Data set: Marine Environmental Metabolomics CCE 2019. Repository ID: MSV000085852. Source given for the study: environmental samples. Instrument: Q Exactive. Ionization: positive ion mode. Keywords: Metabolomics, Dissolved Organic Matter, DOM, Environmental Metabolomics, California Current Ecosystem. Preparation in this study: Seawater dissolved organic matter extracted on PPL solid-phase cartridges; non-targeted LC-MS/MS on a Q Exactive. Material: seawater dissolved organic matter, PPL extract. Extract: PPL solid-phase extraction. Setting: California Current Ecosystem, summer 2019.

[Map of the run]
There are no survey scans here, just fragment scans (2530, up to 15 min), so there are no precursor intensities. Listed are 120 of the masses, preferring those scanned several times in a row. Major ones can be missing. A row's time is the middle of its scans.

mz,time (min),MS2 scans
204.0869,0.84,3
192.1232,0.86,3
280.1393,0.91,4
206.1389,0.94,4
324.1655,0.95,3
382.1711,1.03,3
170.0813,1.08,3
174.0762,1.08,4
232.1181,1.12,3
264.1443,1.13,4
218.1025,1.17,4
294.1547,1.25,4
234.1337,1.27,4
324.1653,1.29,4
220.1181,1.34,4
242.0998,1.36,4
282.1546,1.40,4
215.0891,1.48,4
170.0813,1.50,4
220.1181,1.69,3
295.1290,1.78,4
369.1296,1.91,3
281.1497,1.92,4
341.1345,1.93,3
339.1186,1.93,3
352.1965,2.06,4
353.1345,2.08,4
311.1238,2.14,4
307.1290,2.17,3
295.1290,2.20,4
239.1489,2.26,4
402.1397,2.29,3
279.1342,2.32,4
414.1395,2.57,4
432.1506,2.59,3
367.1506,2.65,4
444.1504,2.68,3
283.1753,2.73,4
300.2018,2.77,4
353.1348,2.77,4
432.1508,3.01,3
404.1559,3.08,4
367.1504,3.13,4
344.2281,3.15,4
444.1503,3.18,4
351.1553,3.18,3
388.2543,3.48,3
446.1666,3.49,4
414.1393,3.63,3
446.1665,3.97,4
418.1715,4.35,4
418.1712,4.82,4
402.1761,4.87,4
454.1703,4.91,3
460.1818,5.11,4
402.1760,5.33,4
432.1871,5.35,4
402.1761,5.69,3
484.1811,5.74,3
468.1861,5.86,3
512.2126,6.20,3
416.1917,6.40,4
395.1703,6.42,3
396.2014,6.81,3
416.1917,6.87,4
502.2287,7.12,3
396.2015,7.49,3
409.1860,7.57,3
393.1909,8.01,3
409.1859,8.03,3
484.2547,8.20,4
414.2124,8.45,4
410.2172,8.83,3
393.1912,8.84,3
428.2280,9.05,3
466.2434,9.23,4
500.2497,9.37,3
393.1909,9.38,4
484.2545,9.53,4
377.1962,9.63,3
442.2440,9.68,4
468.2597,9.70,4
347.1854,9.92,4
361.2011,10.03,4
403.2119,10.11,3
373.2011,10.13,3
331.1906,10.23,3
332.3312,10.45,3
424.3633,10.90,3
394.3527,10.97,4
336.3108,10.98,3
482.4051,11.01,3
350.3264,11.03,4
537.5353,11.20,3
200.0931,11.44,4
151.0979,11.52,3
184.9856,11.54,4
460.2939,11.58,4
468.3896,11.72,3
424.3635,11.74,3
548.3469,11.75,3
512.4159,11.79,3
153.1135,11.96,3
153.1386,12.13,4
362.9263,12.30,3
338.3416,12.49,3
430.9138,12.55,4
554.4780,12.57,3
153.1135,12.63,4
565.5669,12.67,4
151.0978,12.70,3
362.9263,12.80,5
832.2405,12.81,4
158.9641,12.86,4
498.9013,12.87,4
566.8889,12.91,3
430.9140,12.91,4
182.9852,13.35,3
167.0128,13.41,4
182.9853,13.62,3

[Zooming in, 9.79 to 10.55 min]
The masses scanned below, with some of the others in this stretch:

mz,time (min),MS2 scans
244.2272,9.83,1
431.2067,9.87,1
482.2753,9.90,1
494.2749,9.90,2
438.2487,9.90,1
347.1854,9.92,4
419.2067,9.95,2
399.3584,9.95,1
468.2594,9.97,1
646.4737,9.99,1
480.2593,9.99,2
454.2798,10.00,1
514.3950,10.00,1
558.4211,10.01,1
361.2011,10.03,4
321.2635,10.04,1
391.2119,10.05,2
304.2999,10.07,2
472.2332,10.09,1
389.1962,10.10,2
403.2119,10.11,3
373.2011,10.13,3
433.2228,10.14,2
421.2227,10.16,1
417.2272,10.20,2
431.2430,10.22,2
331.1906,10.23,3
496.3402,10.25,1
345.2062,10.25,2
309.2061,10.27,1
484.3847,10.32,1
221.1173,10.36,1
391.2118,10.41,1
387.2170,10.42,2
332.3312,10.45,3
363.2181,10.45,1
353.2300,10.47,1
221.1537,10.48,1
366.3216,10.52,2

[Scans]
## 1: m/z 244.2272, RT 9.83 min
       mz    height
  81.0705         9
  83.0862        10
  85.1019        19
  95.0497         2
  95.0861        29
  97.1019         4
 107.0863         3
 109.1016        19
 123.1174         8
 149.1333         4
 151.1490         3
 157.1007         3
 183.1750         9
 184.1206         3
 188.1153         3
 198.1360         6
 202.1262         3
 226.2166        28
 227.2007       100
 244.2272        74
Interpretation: [M+H]+ of C14H29NO2; a weak lead is N-lauroylethanolamine, CCCCCCCCCCCC(=O)NCCO or something close to it.
Peak assignments:
  81.0705 C6H9+
  83.0862 C6H11+
  85.1019 C6H13+
  95.0861 C7H11+
  97.1019 C7H13+
  109.1016 C8H13+
  123.1174 C9H15+
  183.1750 C12H23O+
  226.2166 C14H28NO+
  227.2007 C14H27O2+
  244.2272 C14H30NO2+ (precursor)

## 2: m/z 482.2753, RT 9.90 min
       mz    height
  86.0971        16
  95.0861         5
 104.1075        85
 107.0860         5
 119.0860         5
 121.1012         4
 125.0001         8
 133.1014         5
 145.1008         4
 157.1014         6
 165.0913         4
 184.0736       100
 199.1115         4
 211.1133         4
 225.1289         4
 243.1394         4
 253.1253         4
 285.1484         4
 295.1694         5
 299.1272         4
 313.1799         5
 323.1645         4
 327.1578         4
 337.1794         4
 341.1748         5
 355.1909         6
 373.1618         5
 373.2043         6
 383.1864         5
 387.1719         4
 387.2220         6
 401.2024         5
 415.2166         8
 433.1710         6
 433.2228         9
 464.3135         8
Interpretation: Fragments with one fitting formula: 157.1014 C12H13+, 104.1075 C5H14NO+, 86.0971 C5H12N+. Often a marker: 104.1075 (choline); isomers are possible.

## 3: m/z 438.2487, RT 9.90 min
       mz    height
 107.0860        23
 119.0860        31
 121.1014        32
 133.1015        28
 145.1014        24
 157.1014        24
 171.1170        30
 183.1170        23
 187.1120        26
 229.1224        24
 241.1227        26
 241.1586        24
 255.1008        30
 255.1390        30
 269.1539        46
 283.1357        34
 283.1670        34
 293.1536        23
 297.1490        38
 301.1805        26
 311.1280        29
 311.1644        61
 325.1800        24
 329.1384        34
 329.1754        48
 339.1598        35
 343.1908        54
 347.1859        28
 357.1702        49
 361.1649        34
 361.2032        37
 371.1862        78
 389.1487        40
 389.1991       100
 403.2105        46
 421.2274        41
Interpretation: Ion C23H36NO7+, likely [M+NH4]+ of C23H32O7; structure open.
Peak assignments:
  107.0860 C8H11+
  119.0860 C9H11+
  121.1014 C9H13+
  133.1015 C10H13+
  145.1014 C11H13+
  157.1014 C12H13+
  171.1170 C13H15+
  183.1170 C14H15+
  187.1120 C13H15O+
  229.1224 C15H17O2+
  301.1805 C19H25O3+
  311.1644 C20H23O3+
  325.1800 C21H25O3+
  329.1754 C20H25O4+
  339.1598 C21H23O4+
  343.1908 C21H27O4+
  347.1859 C20H27O5+
  357.1702 C21H25O5+
  361.1649 C20H25O6+
  361.2032 C21H29O5+
  371.1862 C22H27O5+

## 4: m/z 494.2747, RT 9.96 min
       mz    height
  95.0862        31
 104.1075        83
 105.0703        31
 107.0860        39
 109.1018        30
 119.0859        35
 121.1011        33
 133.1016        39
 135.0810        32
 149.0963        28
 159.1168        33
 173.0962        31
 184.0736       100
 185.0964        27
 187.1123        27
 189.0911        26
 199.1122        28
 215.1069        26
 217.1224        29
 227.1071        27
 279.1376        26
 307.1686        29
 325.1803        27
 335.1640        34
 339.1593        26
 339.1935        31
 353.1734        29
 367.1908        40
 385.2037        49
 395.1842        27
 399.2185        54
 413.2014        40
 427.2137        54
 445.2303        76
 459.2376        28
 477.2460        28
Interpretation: Fragments with one fitting formula: 149.0963 C10H13O+, 135.0810 C9H11O+, 133.1016 C10H13+, 121.1011 C9H13+, 119.0859 C9H11+, 109.1018 C8H13+, 107.0860 C8H11+, 105.0703 C8H9+, 104.1075 C5H14NO+, 95.0862 C7H11+. Often a marker: 104.1075 (choline); isomers are possible.

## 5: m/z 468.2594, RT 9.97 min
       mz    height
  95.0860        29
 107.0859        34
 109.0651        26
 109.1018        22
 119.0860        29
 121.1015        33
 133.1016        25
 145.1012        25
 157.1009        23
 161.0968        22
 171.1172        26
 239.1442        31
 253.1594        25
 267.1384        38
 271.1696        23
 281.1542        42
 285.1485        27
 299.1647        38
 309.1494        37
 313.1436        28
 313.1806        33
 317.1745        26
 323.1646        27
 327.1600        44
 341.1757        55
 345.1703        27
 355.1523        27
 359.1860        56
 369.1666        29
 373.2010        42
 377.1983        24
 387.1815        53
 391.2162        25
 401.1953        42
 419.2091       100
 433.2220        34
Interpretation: Ion C24H38NO8+, likely [M+NH4]+ of C24H34O8; structure open.
Peak assignments:
  95.0860 C7H11+
  107.0859 C8H11+
  109.0651 C7H9O+
  109.1018 C8H13+
  119.0860 C9H11+
  121.1015 C9H13+
  133.1016 C10H13+
  145.1012 C11H13+
  157.1009 C12H13+
  161.0968 C11H13O+
  171.1172 C13H15+
  239.1442 C17H19O+
  253.1594 C18H21O+
  271.1696 C18H23O2+
  323.1646 C21H23O3+
  341.1757 C21H25O4+
  359.1860 C21H27O5+
  377.1983 C21H29O6+
  387.1815 C22H27O6+
  419.2091 C23H31O7+

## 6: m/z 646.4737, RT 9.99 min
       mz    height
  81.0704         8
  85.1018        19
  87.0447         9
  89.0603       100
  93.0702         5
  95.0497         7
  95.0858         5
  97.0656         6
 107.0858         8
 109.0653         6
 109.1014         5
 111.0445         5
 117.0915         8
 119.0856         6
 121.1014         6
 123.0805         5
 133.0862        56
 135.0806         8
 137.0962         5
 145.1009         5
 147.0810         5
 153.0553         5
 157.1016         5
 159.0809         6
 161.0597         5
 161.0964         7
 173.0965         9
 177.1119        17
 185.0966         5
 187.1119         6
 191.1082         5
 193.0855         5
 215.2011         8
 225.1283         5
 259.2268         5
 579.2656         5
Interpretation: Ion C31H68NO12+, likely [M+NH4]+ of C31H64O12; structure open. Class: Organooxygen compounds.
Possible structures for C31H64O12 [M+NH4]+ (probability):
  CCCCCCCCCOCCOCCOCCOCCOCCOCCOCCOCCOCCOCCOCCO (0.27)
  not listed (0.73)
Peak assignments:
  81.0704 C6H9+
  85.1018 C6H13+
  87.0447 C4H7O2+
  89.0603 C4H9O2+
  93.0702 C7H9+
  95.0497 C6H7O+
  95.0858 C7H11+
  97.0656 C6H9O+
  107.0858 C8H11+
  109.0653 C7H9O+
  109.1014 C8H13+
  111.0445 C6H7O2+
  117.0915 C6H13O2+
  119.0856 C9H11+
  121.1014 C9H13+
  123.0805 C8H11O+
  133.0862 C6H13O3+
  135.0806 C9H11O+
  137.0962 C9H13O+
  145.1009 C11H13+
  147.0810 C10H11O+
  153.0553 C8H9O3+
  157.1016 C12H13+
  159.0809 C11H11O+
  161.0597 C10H9O2+
  161.0964 C11H13O+
  173.0965 C12H13O+
  177.1119 C8H17O4+
  185.0966 C13H13O+
  187.1119 C13H15O+
  191.1082 C12H15O2+
  215.2011 C13H27O2+
  225.1283 C16H17O+
  259.2268 C15H31O3+

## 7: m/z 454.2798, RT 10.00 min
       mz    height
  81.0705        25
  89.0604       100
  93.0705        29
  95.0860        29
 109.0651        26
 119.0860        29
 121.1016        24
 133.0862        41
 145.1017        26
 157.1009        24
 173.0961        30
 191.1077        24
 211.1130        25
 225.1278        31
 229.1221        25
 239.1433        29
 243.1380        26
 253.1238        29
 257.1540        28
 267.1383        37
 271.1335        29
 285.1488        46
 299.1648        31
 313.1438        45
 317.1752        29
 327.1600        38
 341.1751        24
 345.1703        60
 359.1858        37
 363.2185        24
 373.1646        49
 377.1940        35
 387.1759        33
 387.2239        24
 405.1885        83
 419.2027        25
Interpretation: Ion C24H40NO7+, likely [M+NH4]+ of C24H36O7; structure open.
Peak assignments:
  81.0705 C6H9+
  93.0705 C7H9+
  95.0860 C7H11+
  109.0651 C7H9O+
  119.0860 C9H11+
  121.1016 C9H13+
  145.1017 C11H13+
  157.1009 C12H13+
  173.0961 C12H13O+
  191.1077 C12H15O2+
  211.1130 C15H15O+
  225.1278 C16H17O+
  239.1433 C17H19O+
  243.1380 C16H19O2+
  341.1751 C21H25O4+
  359.1858 C21H27O5+
  363.2185 C21H31O5+

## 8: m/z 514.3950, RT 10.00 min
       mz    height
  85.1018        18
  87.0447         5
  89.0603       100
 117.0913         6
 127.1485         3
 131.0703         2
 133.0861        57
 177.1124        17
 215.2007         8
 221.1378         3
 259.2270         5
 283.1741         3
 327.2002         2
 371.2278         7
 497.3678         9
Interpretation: Tentatively CCCCCCCCCOCCOCCOCCOCCOCCOCCOCCOCCO (C25H52O9, [M+NH4]+).
Possible structures for C25H52O9 [M+NH4]+ (probability):
  CCCCCCCCCOCCOCCOCCOCCOCCOCCOCCOCCO (0.65)
  not listed (0.35)
Peak assignments:
  85.1018 C6H13+
  87.0447 C4H7O2+
  89.0603 C4H9O2+
  117.0913 C6H13O2+
  133.0861 C6H13O3+
  177.1124 C8H17O4+
  215.2007 C13H27O2+
  259.2270 C15H31O3+
  371.2278 C16H35O9+

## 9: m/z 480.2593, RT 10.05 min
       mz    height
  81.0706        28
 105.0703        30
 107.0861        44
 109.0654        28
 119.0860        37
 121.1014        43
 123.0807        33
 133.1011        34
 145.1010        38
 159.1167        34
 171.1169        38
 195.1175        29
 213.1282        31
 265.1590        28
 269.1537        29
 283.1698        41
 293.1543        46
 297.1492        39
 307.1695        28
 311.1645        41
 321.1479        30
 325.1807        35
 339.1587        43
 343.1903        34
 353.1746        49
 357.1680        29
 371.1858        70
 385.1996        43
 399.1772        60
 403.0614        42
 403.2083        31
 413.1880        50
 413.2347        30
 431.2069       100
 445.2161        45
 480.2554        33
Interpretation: Ion C25H38NO8+, likely [M+NH4]+ of C25H34O8; structure open.
Peak assignments:
  81.0706 C6H9+
  105.0703 C8H9+
  107.0861 C8H11+
  109.0654 C7H9O+
  119.0860 C9H11+
  121.1014 C9H13+
  123.0807 C8H11O+
  133.1011 C10H13+
  145.1010 C11H13+
  159.1167 C12H15+
  171.1169 C13H15+
  195.1175 C15H15+
  213.1282 C15H17O+
  269.1537 C18H21O2+
  283.1698 C19H23O2+
  371.1858 C22H27O5+
  431.2069 C24H31O7+
  480.2554 C25H38NO8+ (precursor)

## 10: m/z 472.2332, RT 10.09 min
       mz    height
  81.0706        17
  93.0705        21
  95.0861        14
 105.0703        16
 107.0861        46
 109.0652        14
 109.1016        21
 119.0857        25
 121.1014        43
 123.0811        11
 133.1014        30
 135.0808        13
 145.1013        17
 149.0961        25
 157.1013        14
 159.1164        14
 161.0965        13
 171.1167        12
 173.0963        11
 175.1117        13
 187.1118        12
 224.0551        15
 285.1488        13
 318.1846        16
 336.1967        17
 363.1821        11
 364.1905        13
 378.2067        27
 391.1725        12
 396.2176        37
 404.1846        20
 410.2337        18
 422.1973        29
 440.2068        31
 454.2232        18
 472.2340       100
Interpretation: Best ion formula, uncertain: C26H34NO7+.
Peak assignments:
  81.0706 C6H9+
  93.0705 C7H9+
  95.0861 C7H11+
  105.0703 C8H9+
  107.0861 C8H11+
  109.0652 C7H9O+
  109.1016 C8H13+
  119.0857 C9H11+
  121.1014 C9H13+
  123.0811 C8H11O+
  133.1014 C10H13+
  135.0808 C9H11O+
  145.1013 C11H13+
  149.0961 C10H13O+
  157.1013 C12H13+
  161.0965 C11H13O+
  171.1167 C13H15+
  173.0963 C12H13O+
  175.1117 C12H15O+
  187.1118 C13H15O+
  285.1488 C18H21O3+
  318.1846 C19H26O4+•
  336.1967 C22H26NO2+
  363.1821 C20H27O6+
  364.1905 C20H28O6+•
  378.2067 C24H28NO3+
  396.2176 C24H30NO4+
  404.1846 C22H28O7+•
  410.2337 C25H32NO4+
  422.1973 C25H28NO5+
  454.2232 C26H32NO6+
  472.2340 C26H34NO7+ (precursor)

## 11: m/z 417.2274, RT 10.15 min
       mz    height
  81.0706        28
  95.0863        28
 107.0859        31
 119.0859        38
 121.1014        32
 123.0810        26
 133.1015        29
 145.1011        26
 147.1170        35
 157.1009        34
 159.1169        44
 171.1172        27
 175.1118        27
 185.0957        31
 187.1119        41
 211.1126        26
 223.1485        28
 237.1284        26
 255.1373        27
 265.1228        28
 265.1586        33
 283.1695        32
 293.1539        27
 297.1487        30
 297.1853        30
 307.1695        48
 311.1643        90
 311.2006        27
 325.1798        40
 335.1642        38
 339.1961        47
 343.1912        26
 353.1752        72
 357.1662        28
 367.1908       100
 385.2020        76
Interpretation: Neutral losses: CH4O to 385.2020. Fragments with one fitting formula: 171.1172 C13H15+, 147.1170 C11H15+, 133.1015 C10H13+, 123.0810 C8H11O+, 121.1014 C9H13+, 119.0859 C9H11+, 107.0859 C8H11+, 95.0863 C7H11+, 81.0706 C6H9+.

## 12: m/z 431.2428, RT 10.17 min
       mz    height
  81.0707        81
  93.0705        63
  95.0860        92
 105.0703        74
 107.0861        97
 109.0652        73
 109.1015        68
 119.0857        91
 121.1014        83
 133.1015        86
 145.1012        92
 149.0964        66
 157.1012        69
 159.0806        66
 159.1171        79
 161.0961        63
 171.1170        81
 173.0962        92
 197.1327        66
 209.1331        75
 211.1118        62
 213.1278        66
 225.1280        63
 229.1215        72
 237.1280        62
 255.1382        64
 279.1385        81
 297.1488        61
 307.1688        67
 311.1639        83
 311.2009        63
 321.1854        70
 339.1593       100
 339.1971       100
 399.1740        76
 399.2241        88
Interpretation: Composition C25H35O6+; not identified further.
Peak assignments:
  81.0707 C6H9+
  93.0705 C7H9+
  95.0860 C7H11+
  105.0703 C8H9+
  107.0861 C8H11+
  109.0652 C7H9O+
  109.1015 C8H13+
  119.0857 C9H11+
  121.1014 C9H13+
  133.1015 C10H13+
  145.1012 C11H13+
  149.0964 C10H13O+
  157.1012 C12H13+
  159.0806 C11H11O+
  159.1171 C12H15+
  161.0961 C11H13O+
  171.1170 C13H15+
  173.0962 C12H13O+
  197.1327 C15H17+
  209.1331 C16H17+
  211.1118 C15H15O+
  213.1278 C15H17O+
  225.1280 C16H17O+
  237.1280 C17H17O+
  255.1382 C17H19O2+
  297.1488 C19H21O3+
  311.2009 C21H27O2+
  321.1854 C22H25O2+
  339.1971 C22H27O3+

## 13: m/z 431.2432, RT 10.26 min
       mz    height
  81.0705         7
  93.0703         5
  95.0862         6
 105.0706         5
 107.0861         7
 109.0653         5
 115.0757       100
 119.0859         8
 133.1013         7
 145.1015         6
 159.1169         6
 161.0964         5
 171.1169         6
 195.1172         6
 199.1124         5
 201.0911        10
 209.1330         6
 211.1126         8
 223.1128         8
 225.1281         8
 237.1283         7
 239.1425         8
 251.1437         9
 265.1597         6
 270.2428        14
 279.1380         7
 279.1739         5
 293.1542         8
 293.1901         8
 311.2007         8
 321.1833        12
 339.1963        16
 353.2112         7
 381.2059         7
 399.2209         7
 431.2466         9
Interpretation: Best ion formula, uncertain: C25H35O6+.
Peak assignments:
  81.0705 C6H9+
  93.0703 C7H9+
  95.0862 C7H11+
  105.0706 C8H9+
  107.0861 C8H11+
  109.0653 C7H9O+
  115.0757 C6H11O2+
  119.0859 C9H11+
  133.1013 C10H13+
  145.1015 C11H13+
  159.1169 C12H15+
  161.0964 C11H13O+
  171.1169 C13H15+
  195.1172 C15H15+
  199.1124 C14H15O+
  201.0911 C13H13O2+
  209.1330 C16H17+
  211.1126 C15H15O+
  223.1128 C16H15O+
  225.1281 C16H17O+
  237.1283 C17H17O+
  251.1437 C18H19O+
  265.1597 C19H21O+
  293.1901 C21H25O+
  311.2007 C21H27O2+
  339.1963 C22H27O3+
  431.2466 C25H35O6+ (precursor)

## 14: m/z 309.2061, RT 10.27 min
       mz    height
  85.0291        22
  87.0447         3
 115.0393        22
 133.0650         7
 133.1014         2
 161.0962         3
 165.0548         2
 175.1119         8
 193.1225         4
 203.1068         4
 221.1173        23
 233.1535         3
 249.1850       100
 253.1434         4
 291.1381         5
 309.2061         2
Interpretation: Ion C18H29O4+, likely [M+H]+ of C18H28O4; structure open.
Peak assignments:
  85.0291 C4H5O2+
  115.0393 C5H7O3+
  133.0650 C9H9O+
  175.1119 C12H15O+
  193.1225 C12H17O2+
  221.1173 C13H17O3+
  249.1850 C16H25O2+
  253.1434 C14H21O4+
  309.2061 C18H29O4+ (precursor)

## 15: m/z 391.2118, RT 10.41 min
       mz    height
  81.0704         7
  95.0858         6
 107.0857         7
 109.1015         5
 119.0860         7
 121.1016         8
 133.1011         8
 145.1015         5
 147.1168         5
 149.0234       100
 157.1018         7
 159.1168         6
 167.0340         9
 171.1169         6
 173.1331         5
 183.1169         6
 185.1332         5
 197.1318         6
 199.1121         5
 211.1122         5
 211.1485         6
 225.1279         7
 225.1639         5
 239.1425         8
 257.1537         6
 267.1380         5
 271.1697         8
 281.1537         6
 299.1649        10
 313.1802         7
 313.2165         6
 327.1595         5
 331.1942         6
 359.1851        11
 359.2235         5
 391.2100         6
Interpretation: Ion C22H31O6+, likely [M+H]+ of C22H30O6; structure open.
Peak assignments:
  81.0704 C6H9+
  95.0858 C7H11+
  107.0857 C8H11+
  109.1015 C8H13+
  119.0860 C9H11+
  121.1016 C9H13+
  133.1011 C10H13+
  145.1015 C11H13+
  147.1168 C11H15+
  149.0234 C8H5O3+
  157.1018 C12H13+
  159.1168 C12H15+
  167.0340 C8H7O4+
  171.1169 C13H15+
  173.1331 C13H17+
  183.1169 C14H15+
  185.1332 C14H17+
  199.1121 C14H15O+
  211.1122 C15H15O+
  211.1485 C16H19+
  225.1279 C16H17O+
  225.1639 C17H21+
  257.1537 C17H21O2+
  271.1697 C18H23O2+
  281.1537 C19H21O2+
  299.1649 C19H23O3+
  313.1802 C20H25O3+
  313.2165 C21H29O2+
  327.1595 C20H23O4+
  391.2100 C22H31O6+ (precursor)

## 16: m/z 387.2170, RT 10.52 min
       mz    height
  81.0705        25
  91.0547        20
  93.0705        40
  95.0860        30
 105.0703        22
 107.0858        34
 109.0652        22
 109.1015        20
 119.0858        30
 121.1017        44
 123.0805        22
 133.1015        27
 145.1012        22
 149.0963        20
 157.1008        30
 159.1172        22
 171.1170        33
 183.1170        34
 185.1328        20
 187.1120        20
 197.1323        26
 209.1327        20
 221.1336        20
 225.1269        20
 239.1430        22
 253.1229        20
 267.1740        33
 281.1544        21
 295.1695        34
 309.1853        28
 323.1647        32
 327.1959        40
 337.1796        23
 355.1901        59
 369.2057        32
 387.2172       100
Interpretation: Composition C23H31O5+; not identified further.
Peak assignments:
  81.0705 C6H9+
  91.0547 C7H7+
  93.0705 C7H9+
  95.0860 C7H11+
  105.0703 C8H9+
  107.0858 C8H11+
  109.0652 C7H9O+
  109.1015 C8H13+
  119.0858 C9H11+
  121.1017 C9H13+
  123.0805 C8H11O+
  133.1015 C10H13+
  145.1012 C11H13+
  149.0963 C10H13O+
  159.1172 C12H15+
  171.1170 C13H15+
  183.1170 C14H15+
  185.1328 C14H17+
  187.1120 C13H15O+
  197.1323 C15H17+
  209.1327 C16H17+
  221.1336 C17H17+
  239.1430 C17H19O+
  253.1229 C17H17O2+
  281.1544 C19H21O2+
  295.1695 C20H23O2+
  309.1853 C21H25O2+
  323.1647 C21H23O3+
  327.1959 C21H27O3+
  387.2172 C23H31O5+ (precursor)

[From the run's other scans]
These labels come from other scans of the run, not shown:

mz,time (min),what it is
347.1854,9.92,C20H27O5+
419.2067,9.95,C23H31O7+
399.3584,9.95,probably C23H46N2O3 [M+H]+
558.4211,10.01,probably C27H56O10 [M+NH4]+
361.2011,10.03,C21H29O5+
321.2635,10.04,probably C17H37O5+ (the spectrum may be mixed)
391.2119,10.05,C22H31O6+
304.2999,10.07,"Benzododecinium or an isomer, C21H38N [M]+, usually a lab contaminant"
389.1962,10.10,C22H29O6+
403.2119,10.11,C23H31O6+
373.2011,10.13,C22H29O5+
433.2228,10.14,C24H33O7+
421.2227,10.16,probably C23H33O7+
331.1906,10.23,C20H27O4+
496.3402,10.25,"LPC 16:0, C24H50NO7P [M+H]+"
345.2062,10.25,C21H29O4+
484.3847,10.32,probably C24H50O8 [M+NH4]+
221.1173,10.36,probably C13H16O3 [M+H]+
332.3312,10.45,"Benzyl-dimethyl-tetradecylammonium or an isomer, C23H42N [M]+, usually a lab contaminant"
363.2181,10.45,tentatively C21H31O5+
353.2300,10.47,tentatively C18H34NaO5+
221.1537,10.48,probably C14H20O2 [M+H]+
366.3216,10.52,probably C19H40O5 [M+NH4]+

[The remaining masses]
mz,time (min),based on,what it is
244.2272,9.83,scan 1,"tentatively N-lauroylethanolamine or an isomer, C14H29NO2 [M+H]+"
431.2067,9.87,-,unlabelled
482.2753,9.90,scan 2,unlabelled
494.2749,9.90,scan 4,unlabelled
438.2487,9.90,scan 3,probably C23H32O7 [M+NH4]+
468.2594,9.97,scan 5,probably C24H34O8 [M+NH4]+
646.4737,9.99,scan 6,probably C31H64O12 [M+NH4]+
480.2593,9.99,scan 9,probably C25H34O8 [M+NH4]+
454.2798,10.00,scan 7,probably C24H36O7 [M+NH4]+
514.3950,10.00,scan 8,"tentatively CCCCCCCCCOCCOCCOCCOCCOCCOCCOCCOCCO, C25H52O9 [M+NH4]+, usually a lab contaminant"
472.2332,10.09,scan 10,tentatively C26H34NO7+
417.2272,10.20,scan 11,unlabelled
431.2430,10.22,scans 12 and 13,C25H35O6+
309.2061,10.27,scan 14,probably C18H28O4 [M+H]+
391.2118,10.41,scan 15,probably C22H30O6 [M+H]+
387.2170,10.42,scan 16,C23H31O5+